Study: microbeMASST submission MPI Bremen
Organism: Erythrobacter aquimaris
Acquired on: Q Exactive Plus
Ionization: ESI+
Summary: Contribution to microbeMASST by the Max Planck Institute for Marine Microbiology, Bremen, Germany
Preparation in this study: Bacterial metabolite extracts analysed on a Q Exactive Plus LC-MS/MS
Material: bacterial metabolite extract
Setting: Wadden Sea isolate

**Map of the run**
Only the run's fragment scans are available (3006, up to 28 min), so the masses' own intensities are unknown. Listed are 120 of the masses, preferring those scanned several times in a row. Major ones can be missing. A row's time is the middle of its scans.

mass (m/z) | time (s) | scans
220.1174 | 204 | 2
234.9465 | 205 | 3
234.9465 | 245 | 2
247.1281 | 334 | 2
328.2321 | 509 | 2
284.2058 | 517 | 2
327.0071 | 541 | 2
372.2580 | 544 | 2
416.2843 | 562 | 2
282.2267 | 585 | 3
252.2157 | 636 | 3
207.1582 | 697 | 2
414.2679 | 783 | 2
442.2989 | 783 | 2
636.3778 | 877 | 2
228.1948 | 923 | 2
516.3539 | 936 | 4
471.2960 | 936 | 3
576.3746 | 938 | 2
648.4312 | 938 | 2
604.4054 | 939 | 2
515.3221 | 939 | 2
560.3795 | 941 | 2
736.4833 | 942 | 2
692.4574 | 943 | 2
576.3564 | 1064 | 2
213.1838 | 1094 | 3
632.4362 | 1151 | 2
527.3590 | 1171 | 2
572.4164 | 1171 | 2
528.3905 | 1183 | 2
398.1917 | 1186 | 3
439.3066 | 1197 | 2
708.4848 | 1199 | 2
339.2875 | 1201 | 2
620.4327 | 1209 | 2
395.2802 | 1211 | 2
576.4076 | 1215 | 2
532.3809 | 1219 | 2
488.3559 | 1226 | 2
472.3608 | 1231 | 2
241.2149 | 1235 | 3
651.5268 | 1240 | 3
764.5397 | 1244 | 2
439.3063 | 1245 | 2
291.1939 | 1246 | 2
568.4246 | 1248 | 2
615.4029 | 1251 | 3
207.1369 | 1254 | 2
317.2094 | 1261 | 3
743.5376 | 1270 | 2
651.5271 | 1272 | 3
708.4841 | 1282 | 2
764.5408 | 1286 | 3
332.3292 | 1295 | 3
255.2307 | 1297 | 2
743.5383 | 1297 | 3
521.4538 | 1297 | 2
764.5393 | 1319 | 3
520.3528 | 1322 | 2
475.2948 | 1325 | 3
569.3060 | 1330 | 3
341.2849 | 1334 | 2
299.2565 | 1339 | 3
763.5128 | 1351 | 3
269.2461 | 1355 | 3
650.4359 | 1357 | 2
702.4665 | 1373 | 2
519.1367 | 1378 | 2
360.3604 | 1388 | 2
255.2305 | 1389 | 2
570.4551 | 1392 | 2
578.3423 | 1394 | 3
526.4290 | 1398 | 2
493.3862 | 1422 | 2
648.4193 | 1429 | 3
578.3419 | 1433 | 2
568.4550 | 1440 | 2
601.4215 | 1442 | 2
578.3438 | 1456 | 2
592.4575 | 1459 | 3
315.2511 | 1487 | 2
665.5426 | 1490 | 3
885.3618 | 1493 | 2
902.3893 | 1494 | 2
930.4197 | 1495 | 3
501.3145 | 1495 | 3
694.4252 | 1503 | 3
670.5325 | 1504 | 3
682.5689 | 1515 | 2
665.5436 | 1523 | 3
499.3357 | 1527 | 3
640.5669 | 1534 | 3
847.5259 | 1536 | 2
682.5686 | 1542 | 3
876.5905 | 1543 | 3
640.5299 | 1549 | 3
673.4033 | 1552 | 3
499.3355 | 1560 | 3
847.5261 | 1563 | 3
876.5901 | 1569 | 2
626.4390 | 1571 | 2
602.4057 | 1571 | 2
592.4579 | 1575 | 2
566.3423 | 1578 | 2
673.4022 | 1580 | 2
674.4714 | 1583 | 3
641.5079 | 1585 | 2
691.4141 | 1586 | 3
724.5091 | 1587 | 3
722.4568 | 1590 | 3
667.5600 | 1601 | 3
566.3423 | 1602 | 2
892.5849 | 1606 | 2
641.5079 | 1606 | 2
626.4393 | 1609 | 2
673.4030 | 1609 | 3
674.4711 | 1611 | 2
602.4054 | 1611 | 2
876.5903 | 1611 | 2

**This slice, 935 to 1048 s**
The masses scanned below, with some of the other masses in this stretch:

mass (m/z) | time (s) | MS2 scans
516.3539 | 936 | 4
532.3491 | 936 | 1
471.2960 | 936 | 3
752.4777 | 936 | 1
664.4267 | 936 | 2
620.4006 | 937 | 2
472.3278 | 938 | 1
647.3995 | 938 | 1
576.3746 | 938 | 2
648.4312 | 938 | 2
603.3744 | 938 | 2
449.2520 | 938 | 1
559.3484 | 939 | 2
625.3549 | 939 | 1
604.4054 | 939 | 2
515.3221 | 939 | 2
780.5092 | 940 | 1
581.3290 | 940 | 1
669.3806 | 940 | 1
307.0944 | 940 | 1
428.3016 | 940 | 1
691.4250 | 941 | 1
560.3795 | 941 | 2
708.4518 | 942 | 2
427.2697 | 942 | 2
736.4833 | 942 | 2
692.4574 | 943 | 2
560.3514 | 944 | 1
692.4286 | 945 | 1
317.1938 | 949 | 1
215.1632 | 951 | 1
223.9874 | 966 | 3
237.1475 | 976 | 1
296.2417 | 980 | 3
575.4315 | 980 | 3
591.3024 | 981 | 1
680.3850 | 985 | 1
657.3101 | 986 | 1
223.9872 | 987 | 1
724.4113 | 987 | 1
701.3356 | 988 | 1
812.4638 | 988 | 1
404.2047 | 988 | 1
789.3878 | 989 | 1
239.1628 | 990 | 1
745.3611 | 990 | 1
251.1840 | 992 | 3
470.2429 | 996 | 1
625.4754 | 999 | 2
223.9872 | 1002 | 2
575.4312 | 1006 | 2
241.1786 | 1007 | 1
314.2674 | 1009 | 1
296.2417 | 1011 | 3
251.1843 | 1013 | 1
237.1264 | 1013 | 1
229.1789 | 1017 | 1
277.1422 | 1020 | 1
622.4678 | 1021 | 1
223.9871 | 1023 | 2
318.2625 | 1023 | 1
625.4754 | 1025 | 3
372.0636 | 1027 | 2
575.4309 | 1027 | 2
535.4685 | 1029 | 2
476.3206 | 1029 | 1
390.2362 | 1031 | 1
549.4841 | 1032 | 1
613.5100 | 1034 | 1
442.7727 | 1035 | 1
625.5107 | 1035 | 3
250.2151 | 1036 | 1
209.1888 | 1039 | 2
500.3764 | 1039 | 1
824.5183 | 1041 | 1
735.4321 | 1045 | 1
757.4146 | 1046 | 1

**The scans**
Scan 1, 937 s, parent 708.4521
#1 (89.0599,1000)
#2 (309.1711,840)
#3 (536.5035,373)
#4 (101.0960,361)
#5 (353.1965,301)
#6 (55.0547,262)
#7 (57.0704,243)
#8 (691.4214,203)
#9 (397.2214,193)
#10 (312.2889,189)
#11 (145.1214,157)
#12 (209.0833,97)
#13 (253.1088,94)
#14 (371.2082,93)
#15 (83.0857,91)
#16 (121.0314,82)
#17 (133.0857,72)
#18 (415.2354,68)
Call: Likely formula C32H66O13S ([M+NH4]+, ion C32H70NO13S+). (p = 0.75).
Structure candidates for C32H66O13S [M+NH4]+, most likely first:
- 0.06 CCCCCCS(=O)(=O)CCOCCOCCOCCOCCOCCOCCOCCOCCOCCOCCOCCCC (in silico)
- 0.04 CCCCOCCOCCOCCOCCOCCOCCOCCOCCCCS(=O)(=O)CCOCCOCCOCCCC (in silico)
- 0.03 CCCCCCCCS(=O)(=O)OCCOCCOCCOCCOCCOCCOCCOCCOCCOCCOCCCC (in silico)
- 0.87 none of these
Fragment ions:
- 415.2354 C18H39O8S+
- 371.2082 C16H35O7S+
- 353.1965 C19H29O6+
- 312.2889 C19H38NO2+
- 309.1711 C14H29O5S+
- 209.0833 C8H17O4S+
- 145.1214 C8H17O2+
- 133.0857 C6H13O3+
- 121.0314 C4H9O2S+
- 101.0960 C6H13O+
- 89.0599 C4H9O2+
- 83.0857 C6H11+
- 57.0704 C4H9+
- 55.0547 C4H7+

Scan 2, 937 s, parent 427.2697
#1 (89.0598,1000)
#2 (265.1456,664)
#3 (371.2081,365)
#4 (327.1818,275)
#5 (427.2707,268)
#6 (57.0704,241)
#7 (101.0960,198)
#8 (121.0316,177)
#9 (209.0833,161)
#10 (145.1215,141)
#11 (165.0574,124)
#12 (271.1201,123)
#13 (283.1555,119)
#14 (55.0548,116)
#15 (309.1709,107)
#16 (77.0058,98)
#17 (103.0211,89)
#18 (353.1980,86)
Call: Likely formula C20H42O7S ([M+H]+, ion C20H43O7S+). (p = 0.81). Class: Organooxygen compounds.
Structure candidates for C20H42O7S [M+H]+, most likely first:
- 0.11 CCCCOCCOCCOCCS(=O)CCOCCOCCOCCCC (in silico)
- 0.89 none of these
Fragment ions:
- 427.2707 C20H43O7S+ (precursor)
- 371.2081 C16H35O7S+ (loss of C4H8)
- 353.1980 C16H33O6S+ (loss of C4H10O)
- 327.1818 C14H31O6S+ (loss of C6H12O)
- 283.1555 C12H27O5S+ (loss of C8H16O2)
- 271.1201 C10H23O6S+ (loss of C10H20O)
- 265.1456 C12H25O4S+ (loss of C8H18O3)
- 209.0833 C8H17O4S+
- 165.0574 C6H13O3S+
- 145.1215 C8H17O2+
- 121.0316 C4H9O2S+
- 103.0211 C4H7OS+
- 101.0960 C6H13O+
- 89.0598 C4H9O2+
- 77.0058 C2H5OS+
- 57.0704 C4H9+
- 55.0548 C4H7+

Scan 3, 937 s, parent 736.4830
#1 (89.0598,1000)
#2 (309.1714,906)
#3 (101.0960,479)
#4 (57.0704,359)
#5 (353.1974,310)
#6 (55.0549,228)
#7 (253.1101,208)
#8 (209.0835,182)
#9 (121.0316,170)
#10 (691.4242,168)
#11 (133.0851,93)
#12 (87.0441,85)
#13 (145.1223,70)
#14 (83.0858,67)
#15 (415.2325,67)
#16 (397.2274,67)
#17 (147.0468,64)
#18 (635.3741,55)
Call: By mass alone: 145.1223 C8H17O2+, 101.0960 C6H13O+, 89.0598 C4H9O2+, 87.0441 C4H7O2+, 83.0858 C6H11+, 57.0704 C4H9+, 55.0549 C4H7+. Often a marker: 89.0598 (polyethylene glycol unit); isomers are possible.

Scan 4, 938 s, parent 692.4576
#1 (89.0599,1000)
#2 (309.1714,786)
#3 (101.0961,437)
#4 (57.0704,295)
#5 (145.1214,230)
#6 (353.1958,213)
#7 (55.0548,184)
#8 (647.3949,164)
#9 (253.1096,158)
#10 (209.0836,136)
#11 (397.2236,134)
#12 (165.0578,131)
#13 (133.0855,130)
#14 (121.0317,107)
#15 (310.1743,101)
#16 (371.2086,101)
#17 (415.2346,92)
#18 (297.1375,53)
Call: By mass alone: 133.0855 C6H13O3+, 101.0961 C6H13O+, 89.0599 C4H9O2+, 57.0704 C4H9+, 55.0548 C4H7+. Often a marker: 89.0599 (polyethylene glycol unit); isomers are possible.

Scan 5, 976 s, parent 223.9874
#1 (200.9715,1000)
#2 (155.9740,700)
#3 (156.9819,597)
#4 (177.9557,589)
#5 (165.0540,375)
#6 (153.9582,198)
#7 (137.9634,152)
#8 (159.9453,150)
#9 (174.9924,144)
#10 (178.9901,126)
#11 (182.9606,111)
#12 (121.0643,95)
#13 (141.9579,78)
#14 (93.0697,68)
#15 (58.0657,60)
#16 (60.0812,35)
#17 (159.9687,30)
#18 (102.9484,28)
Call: Reads as inorganic or metal-containing ion. (p = 0.80)

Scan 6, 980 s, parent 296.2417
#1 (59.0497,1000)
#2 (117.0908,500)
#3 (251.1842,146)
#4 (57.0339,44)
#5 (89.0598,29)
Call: Likely formula C14H30O5 ([M+NH4]+, ion C14H34NO5+). (p = 0.71).
Structure candidates for C14H30O5 [M+NH4]+, most likely first:
- 0.27 CCOCC(C)OCC(C)OCC(C)OCC(C)O
- 0.08 2-[2-[2-(2-ethoxypropoxy)propoxy]propoxy]propan-1-ol, CCOC(C)COC(C)COC(C)COC(C)CO
- 0.03 CCOCCCOCCCOCCCOCCCO (in silico)
- 0.62 none of these
Fragment ions:
- 251.1842 C12H27O5+ (loss of C2H7N)
- 117.0908 C6H13O2+
- 59.0497 C3H7O+
- 57.0339 C3H5O+

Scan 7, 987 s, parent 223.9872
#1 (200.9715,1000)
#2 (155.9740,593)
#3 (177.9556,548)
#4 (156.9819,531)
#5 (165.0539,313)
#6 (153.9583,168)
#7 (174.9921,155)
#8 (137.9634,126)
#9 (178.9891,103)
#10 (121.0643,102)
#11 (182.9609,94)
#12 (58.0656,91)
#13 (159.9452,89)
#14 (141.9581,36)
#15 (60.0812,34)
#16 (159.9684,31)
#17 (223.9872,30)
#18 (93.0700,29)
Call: Reads as inorganic or metal-containing ion. (p = 0.80)

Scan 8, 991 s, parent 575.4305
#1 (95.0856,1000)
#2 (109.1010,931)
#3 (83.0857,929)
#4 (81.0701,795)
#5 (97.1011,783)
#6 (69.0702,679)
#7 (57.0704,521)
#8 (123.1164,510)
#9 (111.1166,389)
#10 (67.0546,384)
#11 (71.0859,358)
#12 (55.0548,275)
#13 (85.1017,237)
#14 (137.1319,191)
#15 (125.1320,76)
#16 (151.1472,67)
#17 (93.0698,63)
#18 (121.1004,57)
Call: Ion formula probably C32H63O6S+. This ion alone may not settle the call. (p = 0.79).
Fragment ions:
- 151.1472 C11H19+
- 137.1319 C10H17+
- 125.1320 C9H17+
- 123.1164 C9H15+
- 121.1004 C9H13+
- 111.1166 C8H15+
- 109.1010 C8H13+
- 97.1011 C7H13+
- 95.0856 C7H11+
- 93.0698 C7H9+
- 85.1017 C6H13+
- 83.0857 C6H11+
- 81.0701 C6H9+
- 71.0859 C5H11+
- 69.0702 C5H9+
- 67.0546 C5H7+
- 57.0704 C4H9+
- 55.0548 C4H7+

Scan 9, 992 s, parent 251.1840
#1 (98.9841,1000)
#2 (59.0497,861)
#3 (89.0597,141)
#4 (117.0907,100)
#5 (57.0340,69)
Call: Composition C12H27O5+; not identified further. (p = 0.96). Class: Organooxygen compounds.
Fragment ions:
- 117.0907 C6H13O2+ (loss of C6H14O3)
- 89.0597 C4H9O2+ (loss of C8H18O3)
- 59.0497 C3H7O+ (loss of C9H20O4)
- 57.0340 C3H5O+

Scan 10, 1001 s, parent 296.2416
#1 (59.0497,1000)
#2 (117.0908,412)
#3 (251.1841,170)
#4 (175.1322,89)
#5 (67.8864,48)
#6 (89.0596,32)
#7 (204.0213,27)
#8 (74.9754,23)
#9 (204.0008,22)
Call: Likely formula C14H30O5 ([M+NH4]+, ion C14H34NO5+). (p = 0.71).
Structure candidates for C14H30O5 [M+NH4]+, most likely first:
- 0.27 CCOCC(C)OCC(C)OCC(C)OCC(C)O
- 0.08 2-[2-[2-(2-ethoxypropoxy)propoxy]propoxy]propan-1-ol, CCOC(C)COC(C)COC(C)COC(C)CO
- 0.03 CCOCCCOCCCOCCCOCCCO (in silico)
- 0.62 none of these
Fragment ions:
- 251.1841 C12H27O5+ (loss of C2H7N)
- 117.0908 C6H13O2+
- 59.0497 C3H7O+

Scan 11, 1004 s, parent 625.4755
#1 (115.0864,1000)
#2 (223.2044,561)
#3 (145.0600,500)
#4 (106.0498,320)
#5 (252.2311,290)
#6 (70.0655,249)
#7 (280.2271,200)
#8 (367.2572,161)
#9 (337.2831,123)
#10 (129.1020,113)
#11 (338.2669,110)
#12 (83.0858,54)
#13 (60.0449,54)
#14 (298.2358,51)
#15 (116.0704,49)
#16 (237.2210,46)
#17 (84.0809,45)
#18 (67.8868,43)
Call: Likely formula C35H64N2O7 ([M+H]+, ion C35H65N2O7+). (p = 0.98). Class: Carboxylic acids and derivatives.
Structure candidates for C35H64N2O7 [M+H]+, most likely first:
- 0.18 CCCCCC=CCCCCCCCC(=O)OC(CCCCCCC)CCCCCCC(=O)NCC(=O)NC(CO)C(=O)O
- 0.09 CC(C)CCCCCCCC=CCCC(=O)OC(CCCCCCCCCC(C)C)CC(=O)NCC(=O)NC(CO)C(=O)O (in silico)
- 0.73 none of these
Fragment ions:
- 367.2572 C20H35N2O4+
- 338.2669 C20H36NO3+
- 337.2831 C20H37N2O2+
- 298.2358 C17H32NO3+
- 280.2271 C17H30NO2+
- 252.2311 C16H30NO+
- 237.2210 C16H29O+
- 223.2044 C15H27O+
- 145.0600 C5H9N2O3+
- 129.1020 C6H13N2O+
- 116.0704 C5H10NO2+
- 115.0864 C5H11N2O+
- 106.0498 C3H8NO3+
- 84.0809 C5H10N+
- 83.0858 C6H11+
- 70.0655 C4H8N+
- 60.0449 C2H6NO+

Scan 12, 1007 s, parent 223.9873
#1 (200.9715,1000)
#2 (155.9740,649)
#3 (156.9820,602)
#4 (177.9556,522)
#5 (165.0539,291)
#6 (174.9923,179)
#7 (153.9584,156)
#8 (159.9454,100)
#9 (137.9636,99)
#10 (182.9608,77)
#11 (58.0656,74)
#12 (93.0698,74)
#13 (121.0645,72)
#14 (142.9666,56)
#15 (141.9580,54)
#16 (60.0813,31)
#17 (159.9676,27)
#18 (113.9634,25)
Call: Reads as inorganic or metal-containing ion. (p = 0.80)

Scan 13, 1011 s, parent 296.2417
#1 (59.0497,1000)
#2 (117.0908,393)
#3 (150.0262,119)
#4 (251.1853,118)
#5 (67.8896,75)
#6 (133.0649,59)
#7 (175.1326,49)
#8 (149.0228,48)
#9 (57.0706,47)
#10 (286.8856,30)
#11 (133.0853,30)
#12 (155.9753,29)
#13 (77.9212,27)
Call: Ion formula probably C14H34NO5+. (p = 0.71).
Structure candidates for C14H30O5 [M+NH4]+, most likely first:
- 0.27 CCOCC(C)OCC(C)OCC(C)OCC(C)O
- 0.08 2-[2-[2-(2-ethoxypropoxy)propoxy]propoxy]propan-1-ol, CCOC(C)COC(C)COC(C)COC(C)CO
- 0.03 CCOCCCOCCCOCCCOCCCO (in silico)
- 0.62 none of these
Fragment ions:
- 251.1853 C12H27O5+ (loss of C2H7N)
- 117.0908 C6H13O2+
- 59.0497 C3H7O+
- 57.0706 C4H9+

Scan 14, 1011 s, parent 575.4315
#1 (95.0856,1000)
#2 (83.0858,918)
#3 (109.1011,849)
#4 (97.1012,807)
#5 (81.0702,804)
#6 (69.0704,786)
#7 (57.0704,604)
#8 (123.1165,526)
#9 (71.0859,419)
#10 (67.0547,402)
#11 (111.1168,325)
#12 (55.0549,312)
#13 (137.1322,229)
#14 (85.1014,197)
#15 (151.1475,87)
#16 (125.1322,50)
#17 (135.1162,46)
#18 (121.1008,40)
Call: Ion formula probably C32H63O6S+. This ion alone may not settle the call. (p = 0.67).
Fragment ions:
- 151.1475 C11H19+
- 137.1322 C10H17+
- 135.1162 C10H15+
- 125.1322 C9H17+
- 123.1165 C9H15+
- 111.1168 C8H15+
- 109.1011 C8H13+
- 97.1012 C7H13+
- 95.0856 C7H11+
- 85.1014 C6H13+
- 83.0858 C6H11+
- 81.0702 C6H9+
- 71.0859 C5H11+
- 69.0704 C5H9+
- 67.0547 C5H7+
- 57.0704 C4H9+
- 55.0549 C4H7+

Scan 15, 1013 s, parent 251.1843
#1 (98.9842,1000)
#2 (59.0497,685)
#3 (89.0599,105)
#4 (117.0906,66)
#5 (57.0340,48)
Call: Composition C12H27O5+; not identified further. Much of the strong signal is not assigned to this ion.

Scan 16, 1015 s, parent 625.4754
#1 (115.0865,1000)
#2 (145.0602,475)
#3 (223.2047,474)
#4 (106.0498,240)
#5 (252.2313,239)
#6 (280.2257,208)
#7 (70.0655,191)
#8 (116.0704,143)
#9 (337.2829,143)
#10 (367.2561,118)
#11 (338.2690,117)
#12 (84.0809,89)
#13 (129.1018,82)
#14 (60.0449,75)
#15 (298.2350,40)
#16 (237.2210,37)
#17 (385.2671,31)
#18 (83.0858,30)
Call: Likely formula C35H64N2O7 ([M+H]+, ion C35H65N2O7+). (p = 0.98). Class: Carboxylic acids and derivatives.
Structure candidates for C35H64N2O7 [M+H]+, most likely first:
- 0.18 CCCCCC=CCCCCCCCC(=O)OC(CCCCCCC)CCCCCCC(=O)NCC(=O)NC(CO)C(=O)O
- 0.09 CC(C)CCCCCCCC=CCCC(=O)OC(CCCCCCCCCC(C)C)CC(=O)NCC(=O)NC(CO)C(=O)O (in silico)
- 0.73 none of these
Fragment ions:
- 338.2690 C20H36NO3+
- 337.2829 C20H37N2O2+
- 280.2257 C17H30NO2+
- 252.2313 C16H30NO+
- 223.2047 C15H27O+
- 145.0602 C5H9N2O3+
- 129.1018 C6H13N2O+
- 116.0704 C5H10NO2+
- 115.0865 C5H11N2O+
- 106.0498 C3H8NO3+
- 84.0809 C5H10N+
- 70.0655 C4H8N+
- 60.0449 C2H6NO+

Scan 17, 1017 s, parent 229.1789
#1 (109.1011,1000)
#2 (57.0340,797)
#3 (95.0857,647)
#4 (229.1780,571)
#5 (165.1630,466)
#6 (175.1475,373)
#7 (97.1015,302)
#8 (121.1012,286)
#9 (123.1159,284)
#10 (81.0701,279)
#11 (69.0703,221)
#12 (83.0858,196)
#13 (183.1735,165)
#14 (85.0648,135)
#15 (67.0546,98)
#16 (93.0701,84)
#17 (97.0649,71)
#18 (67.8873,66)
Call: Likely formula C13H24O3 ([M+H]+, ion C13H25O3+). (p = 0.86).
Structure candidates for C13H24O3 [M+H]+, most likely first:
- 0.15 12-keto tridecanoic acid, CC(=O)CCCCCCCCCCC(=O)O
- 0.85 none of these
Fragment ions:
- 229.1780 C13H25O3+ (precursor)
- 183.1735 C12H23O+ (loss of CH2O2)
- 175.1475 C13H19+ (loss of 3 H2O)
- 165.1630 C12H21+ (loss of CH2O2 + H2O)
- 123.1159 C9H15+ (loss of C4H10O3)
- 121.1012 C9H13+
- 109.1011 C8H13+ (loss of C5H12O3)
- 97.1015 C7H13+ (loss of C6H12O3)
- 97.0649 C6H9O+ (loss of C7H16O2)
- 95.0857 C7H11+ (loss of C6H14O3)
- 93.0701 C7H9+
- 85.0648 C5H9O+ (loss of C8H16O2)
- 83.0858 C6H11+ (loss of C7H14O3)
- 81.0701 C6H9+ (loss of C7H16O3)
- 69.0703 C5H9+ (loss of C8H16O3)
- 67.0546 C5H7+ (loss of C8H18O3)
- 57.0340 C3H5O+ (loss of C10H20O2)

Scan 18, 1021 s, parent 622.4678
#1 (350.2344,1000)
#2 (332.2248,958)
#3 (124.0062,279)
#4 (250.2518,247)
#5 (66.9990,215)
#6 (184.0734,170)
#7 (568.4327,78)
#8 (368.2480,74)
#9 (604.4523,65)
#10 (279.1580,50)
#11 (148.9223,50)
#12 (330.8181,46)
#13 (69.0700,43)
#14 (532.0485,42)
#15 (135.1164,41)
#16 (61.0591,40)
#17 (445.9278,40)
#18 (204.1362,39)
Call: Ion formula probably C33H68NO7S+. This ion alone may not settle the call. (p = 0.72).
Fragment ions:
- 350.2344 C17H36NO4S+
- 332.2248 C17H34NO3S+
- 279.1580 C16H23O4+
- 250.2518 C17H32N+
- 135.1164 C10H15+
- 124.0062 C2H6NO3S+
- 69.0700 C5H9+

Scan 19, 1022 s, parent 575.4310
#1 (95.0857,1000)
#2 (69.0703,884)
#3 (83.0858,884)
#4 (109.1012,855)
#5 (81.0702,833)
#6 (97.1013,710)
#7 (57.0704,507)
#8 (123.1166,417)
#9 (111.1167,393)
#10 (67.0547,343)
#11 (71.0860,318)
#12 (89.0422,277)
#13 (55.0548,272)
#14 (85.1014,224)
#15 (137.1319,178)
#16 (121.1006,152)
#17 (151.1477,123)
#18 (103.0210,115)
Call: Ion formula probably C32H63O6S+. This ion alone may not settle the call. (p = 0.75).
Fragment ions:
- 151.1477 C11H19+
- 137.1319 C10H17+
- 123.1166 C9H15+
- 121.1006 C9H13+
- 111.1167 C8H15+
- 109.1012 C8H13+
- 103.0210 C4H7OS+
- 97.1013 C7H13+
- 95.0857 C7H11+
- 89.0422 C4H9S+
- 85.1014 C6H13+
- 83.0858 C6H11+
- 81.0702 C6H9+
- 71.0860 C5H11+
- 69.0703 C5H9+
- 67.0547 C5H7+
- 57.0704 C4H9+
- 55.0548 C4H7+

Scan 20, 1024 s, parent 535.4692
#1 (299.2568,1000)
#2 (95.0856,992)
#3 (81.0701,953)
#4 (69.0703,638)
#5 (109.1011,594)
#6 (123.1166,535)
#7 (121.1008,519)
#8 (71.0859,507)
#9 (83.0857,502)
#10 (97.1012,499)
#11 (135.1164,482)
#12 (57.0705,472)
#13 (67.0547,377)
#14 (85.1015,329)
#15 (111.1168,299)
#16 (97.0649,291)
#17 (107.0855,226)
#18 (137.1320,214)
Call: Composition C34H63O4+; not identified further. (p = 1.00). Class: Glycerolipids.
Fragment ions:
- 299.2568 C18H35O3+
- 137.1320 C10H17+
- 135.1164 C10H15+
- 123.1166 C9H15+
- 121.1008 C9H13+
- 111.1168 C8H15+
- 109.1011 C8H13+
- 107.0855 C8H11+
- 97.1012 C7H13+
- 97.0649 C6H9O+
- 95.0856 C7H11+
- 85.1015 C6H13+
- 83.0857 C6H11+
- 81.0701 C6H9+
- 71.0859 C5H11+
- 69.0703 C5H9+
- 67.0547 C5H7+
- 57.0705 C4H9+

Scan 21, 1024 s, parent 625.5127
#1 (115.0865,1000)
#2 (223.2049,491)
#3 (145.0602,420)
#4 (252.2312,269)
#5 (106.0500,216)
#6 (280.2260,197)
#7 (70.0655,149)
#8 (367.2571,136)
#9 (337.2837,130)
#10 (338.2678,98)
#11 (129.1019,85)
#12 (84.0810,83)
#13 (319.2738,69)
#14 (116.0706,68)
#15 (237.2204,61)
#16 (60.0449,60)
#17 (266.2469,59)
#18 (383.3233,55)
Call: Likely formula C36H68N2O6 ([M+H]+, ion C36H69N2O6+). (p = 0.92). Class: Carboxylic acids and derivatives.
Fragment ions:
- 367.2571 C20H35N2O4+
- 338.2678 C20H36NO3+
- 337.2837 C20H37N2O2+
- 319.2738 C20H35N2O+
- 280.2260 C17H30NO2+
- 266.2469 C17H32NO+
- 252.2312 C16H30NO+
- 237.2204 C16H29O+
- 223.2049 C15H27O+
- 145.0602 C5H9N2O3+
- 129.1019 C6H13N2O+
- 116.0706 C5H10NO2+
- 115.0865 C5H11N2O+
- 106.0500 C3H8NO3+
- 84.0810 C5H10N+
- 70.0655 C4H8N+
- 60.0449 C2H6NO+

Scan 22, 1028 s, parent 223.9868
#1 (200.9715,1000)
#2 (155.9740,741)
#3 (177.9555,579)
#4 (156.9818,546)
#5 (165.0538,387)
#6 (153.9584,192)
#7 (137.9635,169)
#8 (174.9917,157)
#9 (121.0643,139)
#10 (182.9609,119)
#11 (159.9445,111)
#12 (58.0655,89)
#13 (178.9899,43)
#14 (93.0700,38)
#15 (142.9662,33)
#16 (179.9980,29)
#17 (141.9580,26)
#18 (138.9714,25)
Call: Reads as inorganic or metal-containing ion. (p = 0.80)

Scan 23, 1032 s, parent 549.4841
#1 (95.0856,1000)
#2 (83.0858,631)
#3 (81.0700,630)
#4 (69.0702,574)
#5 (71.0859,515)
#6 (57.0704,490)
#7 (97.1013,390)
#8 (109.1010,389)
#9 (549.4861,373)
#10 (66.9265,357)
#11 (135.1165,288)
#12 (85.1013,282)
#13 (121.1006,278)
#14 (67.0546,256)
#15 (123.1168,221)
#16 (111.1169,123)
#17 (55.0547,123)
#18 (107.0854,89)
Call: Composition C35H65O4+; not identified further. (p = 1.00). Class: Glycerolipids.
Fragment ions:
- 549.4861 C35H65O4+ (precursor)
- 135.1165 C10H15+
- 123.1168 C9H15+
- 121.1006 C9H13+
- 111.1169 C8H15+
- 109.1010 C8H13+
- 107.0854 C8H11+
- 97.1013 C7H13+
- 95.0856 C7H11+
- 85.1013 C6H13+
- 83.0858 C6H11+
- 81.0700 C6H9+
- 71.0859 C5H11+
- 69.0702 C5H9+
- 67.0546 C5H7+
- 57.0704 C4H9+
- 55.0547 C4H7+

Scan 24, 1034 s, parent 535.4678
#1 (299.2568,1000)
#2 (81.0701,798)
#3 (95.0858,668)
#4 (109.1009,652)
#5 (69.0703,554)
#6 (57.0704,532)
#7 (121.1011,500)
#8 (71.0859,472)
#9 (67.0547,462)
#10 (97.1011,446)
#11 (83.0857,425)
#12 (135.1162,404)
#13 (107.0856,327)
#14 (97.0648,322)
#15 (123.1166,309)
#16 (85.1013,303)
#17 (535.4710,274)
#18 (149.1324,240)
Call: Ion formula probably C34H63O4+.
Fragment ions:
- 535.4710 C34H63O4+ (precursor)
- 299.2568 C18H35O3+
- 149.1324 C11H17+
- 135.1162 C10H15+
- 123.1166 C9H15+
- 121.1011 C9H13+
- 109.1009 C8H13+
- 107.0856 C8H11+
- 97.1011 C7H13+
- 97.0648 C6H9O+
- 95.0858 C7H11+
- 85.1013 C6H13+
- 83.0857 C6H11+
- 81.0701 C6H9+
- 71.0859 C5H11+
- 69.0703 C5H9+
- 67.0547 C5H7+
- 57.0704 C4H9+

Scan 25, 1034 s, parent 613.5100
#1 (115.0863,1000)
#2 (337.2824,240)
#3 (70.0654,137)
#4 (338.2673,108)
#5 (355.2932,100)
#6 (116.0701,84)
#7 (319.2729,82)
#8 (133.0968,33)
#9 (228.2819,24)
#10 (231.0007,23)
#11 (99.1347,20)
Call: Likely formula C35H68N2O6 ([M+H]+, ion C35H69N2O6+). (p = 0.99). Class: Carboxylic acids and derivatives.
Structure candidates for C35H68N2O6 [M+H]+, most likely first:
- 0.13 CC(C)CCCCCCCCCC(O)CC(=O)OC(CCCCCCCCCC(C)C)CC(=O)NC(CCCN)C(=O)O (in silico)
- 0.87 none of these
Fragment ions:
- 338.2673 C20H36NO3+
- 319.2729 C20H35N2O+
- 116.0701 C5H10NO2+
- 115.0863 C5H11N2O+
- 70.0654 C4H8N+

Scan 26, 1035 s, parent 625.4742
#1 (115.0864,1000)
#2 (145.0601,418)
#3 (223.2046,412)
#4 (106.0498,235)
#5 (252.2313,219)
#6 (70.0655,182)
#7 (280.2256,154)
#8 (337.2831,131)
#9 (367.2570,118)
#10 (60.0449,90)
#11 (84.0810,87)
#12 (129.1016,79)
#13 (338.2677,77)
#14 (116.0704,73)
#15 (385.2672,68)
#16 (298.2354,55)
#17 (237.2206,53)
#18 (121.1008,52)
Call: Likely formula C35H64N2O7 ([M+H]+, ion C35H65N2O7+). (p = 0.99). Class: Carboxylic acids and derivatives.
Structure candidates for C35H64N2O7 [M+H]+, most likely first:
- 0.18 CCCCCC=CCCCCCCCC(=O)OC(CCCCCCC)CCCCCCC(=O)NCC(=O)NC(CO)C(=O)O
- 0.09 CC(C)CCCCCCCC=CCCC(=O)OC(CCCCCCCCCC(C)C)CC(=O)NCC(=O)NC(CO)C(=O)O (in silico)
- 0.73 none of these
Fragment ions:
- 367.2570 C20H35N2O4+
- 338.2677 C20H36NO3+
- 337.2831 C20H37N2O2+
- 280.2256 C17H30NO2+
- 252.2313 C16H30NO+
- 237.2206 C16H29O+
- 223.2046 C15H27O+
- 145.0601 C5H9N2O3+
- 129.1016 C6H13N2O+
- 121.1008 C9H13+
- 116.0704 C5H10NO2+
- 115.0864 C5H11N2O+
- 106.0498 C3H8NO3+
- 84.0810 C5H10N+
- 70.0655 C4H8N+
- 60.0449 C2H6NO+

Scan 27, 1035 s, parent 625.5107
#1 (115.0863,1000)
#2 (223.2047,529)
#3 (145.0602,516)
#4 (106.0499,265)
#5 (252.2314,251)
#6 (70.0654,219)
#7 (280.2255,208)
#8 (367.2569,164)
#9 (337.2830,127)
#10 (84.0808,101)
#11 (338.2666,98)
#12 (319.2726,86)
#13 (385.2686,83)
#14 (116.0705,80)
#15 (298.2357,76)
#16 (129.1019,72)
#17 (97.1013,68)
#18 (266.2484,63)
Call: Likely formula C36H68N2O6 ([M+H]+, ion C36H69N2O6+). (p = 0.92). Class: Carboxylic acids and derivatives.
Fragment ions:
- 385.2686 C20H37N2O5+
- 367.2569 C20H35N2O4+
- 337.2830 C20H37N2O2+
- 319.2726 C20H35N2O+
- 298.2357 C17H32NO3+
- 280.2255 C17H30NO2+
- 266.2484 C17H32NO+
- 252.2314 C16H30NO+
- 223.2047 C15H27O+
- 145.0602 C5H9N2O3+
- 129.1019 C6H13N2O+
- 116.0705 C5H10NO2+
- 115.0863 C5H11N2O+
- 106.0499 C3H8NO3+
- 97.1013 C7H13+
- 84.0808 C5H10N+
- 70.0654 C4H8N+

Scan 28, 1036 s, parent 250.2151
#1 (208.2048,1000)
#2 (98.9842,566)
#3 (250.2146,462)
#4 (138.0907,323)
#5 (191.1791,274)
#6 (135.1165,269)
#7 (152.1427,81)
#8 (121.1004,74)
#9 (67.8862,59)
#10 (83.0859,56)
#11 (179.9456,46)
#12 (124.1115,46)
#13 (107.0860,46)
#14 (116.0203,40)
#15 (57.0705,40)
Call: Composition C16H28NO+; not identified further. (p = 0.99).
Fragment ions:
- 250.2146 C16H28NO+ (precursor)
- 208.2048 C14H26N+ (loss of C2H2O)
- 191.1791 C14H23+ (loss of C2H5NO)
- 152.1427 C10H18N+ (loss of C6H10O)
- 138.0907 C8H12NO+ (loss of C8H16)
- 135.1165 C10H15+ (loss of C6H13NO)
- 124.1115 C8H14N+ (loss of C8H14O)
- 121.1004 C9H13+ (loss of C7H15NO)
- 107.0860 C8H11+ (loss of C8H17NO)
- 83.0859 C6H11+ (loss of C10H17NO)

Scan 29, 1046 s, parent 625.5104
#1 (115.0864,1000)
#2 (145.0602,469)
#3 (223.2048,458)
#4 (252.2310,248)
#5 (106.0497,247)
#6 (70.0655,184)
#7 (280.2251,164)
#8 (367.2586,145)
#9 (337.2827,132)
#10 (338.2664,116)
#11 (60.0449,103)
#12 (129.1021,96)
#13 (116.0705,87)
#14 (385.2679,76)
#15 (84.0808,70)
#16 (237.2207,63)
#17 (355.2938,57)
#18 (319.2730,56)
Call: Likely formula C36H68N2O6 ([M+H]+, ion C36H69N2O6+). (p = 0.92). Class: Carboxylic acids and derivatives.
Fragment ions:
- 385.2679 C20H37N2O5+
- 367.2586 C20H35N2O4+
- 355.2938 C20H39N2O3+
- 319.2730 C20H35N2O+
- 252.2310 C16H30NO+
- 237.2207 C16H29O+
- 223.2048 C15H27O+
- 145.0602 C5H9N2O3+
- 129.1021 C6H13N2O+
- 116.0705 C5H10NO2+
- 115.0864 C5H11N2O+
- 106.0497 C3H8NO3+
- 84.0808 C5H10N+
- 70.0655 C4H8N+
- 60.0449 C2H6NO+

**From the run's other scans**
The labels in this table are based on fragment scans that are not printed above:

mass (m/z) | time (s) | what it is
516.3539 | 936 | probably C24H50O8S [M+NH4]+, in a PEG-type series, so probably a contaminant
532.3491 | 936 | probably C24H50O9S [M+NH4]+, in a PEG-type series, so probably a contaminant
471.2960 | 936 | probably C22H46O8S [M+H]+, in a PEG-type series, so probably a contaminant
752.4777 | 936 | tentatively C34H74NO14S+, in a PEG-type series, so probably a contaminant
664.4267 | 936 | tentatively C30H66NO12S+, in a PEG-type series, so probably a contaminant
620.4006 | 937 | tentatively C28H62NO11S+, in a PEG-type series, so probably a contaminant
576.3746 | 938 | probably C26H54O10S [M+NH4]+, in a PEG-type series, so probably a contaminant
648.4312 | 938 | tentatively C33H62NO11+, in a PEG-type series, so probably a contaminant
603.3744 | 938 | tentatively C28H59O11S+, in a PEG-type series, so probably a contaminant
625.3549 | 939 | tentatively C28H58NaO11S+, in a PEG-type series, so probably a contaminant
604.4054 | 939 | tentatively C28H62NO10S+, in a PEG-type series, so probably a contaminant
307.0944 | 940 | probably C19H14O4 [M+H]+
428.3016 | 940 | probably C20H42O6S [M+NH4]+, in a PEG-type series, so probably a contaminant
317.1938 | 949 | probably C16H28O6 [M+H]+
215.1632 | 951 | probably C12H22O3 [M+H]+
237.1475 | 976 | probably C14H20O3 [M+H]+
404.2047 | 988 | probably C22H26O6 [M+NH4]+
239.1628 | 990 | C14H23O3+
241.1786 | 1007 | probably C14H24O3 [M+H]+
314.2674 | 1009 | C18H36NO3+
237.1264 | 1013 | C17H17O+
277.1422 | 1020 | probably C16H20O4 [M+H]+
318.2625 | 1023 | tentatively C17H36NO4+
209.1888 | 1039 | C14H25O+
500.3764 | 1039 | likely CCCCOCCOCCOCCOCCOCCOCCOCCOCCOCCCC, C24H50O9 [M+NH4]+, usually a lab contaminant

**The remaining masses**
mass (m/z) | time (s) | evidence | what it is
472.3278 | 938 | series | likely a PEG-type polymer or detergent, in a series 44.026 Da apart in neutral mass
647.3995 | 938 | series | likely a PEG-type polymer or detergent, in a series 44.026 Da apart in neutral mass
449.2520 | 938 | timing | probably [M+Na]+ of the molecule that gives 427.2697 (C20H42O7S), in a PEG-type series, so probably a contaminant
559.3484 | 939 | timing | probably [M+H]+ of the molecule that gives 576.3746 (C26H54O10S), in a PEG-type series, so probably a contaminant
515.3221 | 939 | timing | probably [M+H]+ of the molecule that gives 532.3491 (C24H50O9S), in a PEG-type series, so probably a contaminant
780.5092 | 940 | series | likely a PEG-type polymer or detergent, in a series 44.026 Da apart in neutral mass
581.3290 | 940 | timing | probably [M+Na]+ of the molecule that gives 576.3746 (C26H54O10S), in a PEG-type series, so probably a contaminant
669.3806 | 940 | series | likely a PEG-type polymer or detergent, in a series 44.026 Da apart in neutral mass
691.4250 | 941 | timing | probably [M+H]+ of the molecule that gives 708.4518 (C32H66O13S), in a PEG-type series, so probably a contaminant
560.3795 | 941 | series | likely a PEG-type polymer or detergent, in a series 44.026 Da apart in neutral mass
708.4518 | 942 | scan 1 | probably C32H66O13S [M+NH4]+, in a PEG-type series, so probably a contaminant
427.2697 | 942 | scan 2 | probably C20H42O7S [M+H]+, in a PEG-type series, so probably a contaminant
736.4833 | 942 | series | likely a PEG-type polymer or detergent, in a series 44.026 Da apart in neutral mass
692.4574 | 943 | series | likely a PEG-type polymer or detergent, in a series 44.026 Da apart in neutral mass
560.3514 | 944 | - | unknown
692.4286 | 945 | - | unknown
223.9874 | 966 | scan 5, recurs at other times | probably an inorganic or metal-containing ion (perhaps background, or a peak's tail)
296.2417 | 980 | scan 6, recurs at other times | probably C14H30O5 [M+NH4]+ (perhaps background, or a peak's tail)
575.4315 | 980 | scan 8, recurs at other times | tentatively C32H63O6S+ (perhaps background, or a peak's tail)
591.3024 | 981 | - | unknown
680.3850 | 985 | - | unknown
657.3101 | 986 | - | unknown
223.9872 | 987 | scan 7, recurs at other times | probably an inorganic or metal-containing ion (perhaps background, or a peak's tail)
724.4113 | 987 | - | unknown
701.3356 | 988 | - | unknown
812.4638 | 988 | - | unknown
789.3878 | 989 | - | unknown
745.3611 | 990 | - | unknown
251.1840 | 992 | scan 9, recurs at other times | C12H27O5+ (perhaps background, or a peak's tail)
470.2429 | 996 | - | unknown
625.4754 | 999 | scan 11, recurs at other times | probably C35H64N2O7 [M+H]+ (perhaps background, or a peak's tail)
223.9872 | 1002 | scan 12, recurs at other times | probably an inorganic or metal-containing ion (perhaps background, or a peak's tail)
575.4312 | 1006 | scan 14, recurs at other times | tentatively C32H63O6S+ (perhaps background, or a peak's tail)
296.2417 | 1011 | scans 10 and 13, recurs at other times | probably C14H30O5 [M+NH4]+ (perhaps background, or a peak's tail)
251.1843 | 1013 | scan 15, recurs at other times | probably C12H27O5+ (the spectrum may be mixed) (perhaps background, or a peak's tail)
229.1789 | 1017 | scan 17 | probably C13H24O3 [M+H]+
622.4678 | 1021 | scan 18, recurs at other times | tentatively C33H68NO7S+ (perhaps background, or a peak's tail)
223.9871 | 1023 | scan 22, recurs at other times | probably an inorganic or metal-containing ion (perhaps background, or a peak's tail)
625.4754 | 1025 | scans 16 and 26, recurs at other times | probably C35H64N2O7 [M+H]+ (perhaps background, or a peak's tail)
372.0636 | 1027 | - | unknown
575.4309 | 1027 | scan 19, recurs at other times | tentatively C32H63O6S+ (perhaps background, or a peak's tail)
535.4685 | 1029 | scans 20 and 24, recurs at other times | C34H63O4+ (perhaps background, or a peak's tail)
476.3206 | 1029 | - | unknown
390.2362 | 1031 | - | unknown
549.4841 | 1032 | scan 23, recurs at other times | C35H65O4+ (perhaps background, or a peak's tail)
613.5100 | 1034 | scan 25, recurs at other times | probably C35H68N2O6 [M+H]+ (perhaps background, or a peak's tail)
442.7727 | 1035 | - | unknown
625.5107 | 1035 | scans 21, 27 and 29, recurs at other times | probably C36H68N2O6 [M+H]+ (perhaps background, or a peak's tail)
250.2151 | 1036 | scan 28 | C16H28NO+
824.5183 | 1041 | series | likely a PEG-type polymer or detergent, in a series 44.026 Da apart in neutral mass
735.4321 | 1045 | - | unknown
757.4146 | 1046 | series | likely a PEG-type polymer or detergent, in a series 44.026 Da apart in neutral mass

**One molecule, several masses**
- At 936 s, 2 masses probably come from one molecule, C24H50O9S, in a PEG-type series, so probably a contaminant: 532.3491 [M+NH4]+ and 515.3221 [M+H]+.
- At 938 s, 3 masses probably come from one molecule, C26H54O10S, in a PEG-type series, so probably a contaminant: 576.3746 [M+NH4]+, 559.3484 [M+H]+ and 581.3290 [M+Na]+.
- At 942 s, 2 masses probably come from one molecule, C32H66O13S, in a PEG-type series, so probably a contaminant: 708.4518 [M+NH4]+ and 691.4250 [M+H]+.
- At 942 s, 2 masses probably come from one molecule, C20H42O7S, in a PEG-type series, so probably a contaminant: 427.2697 [M+H]+ and 449.2520 [M+Na]+.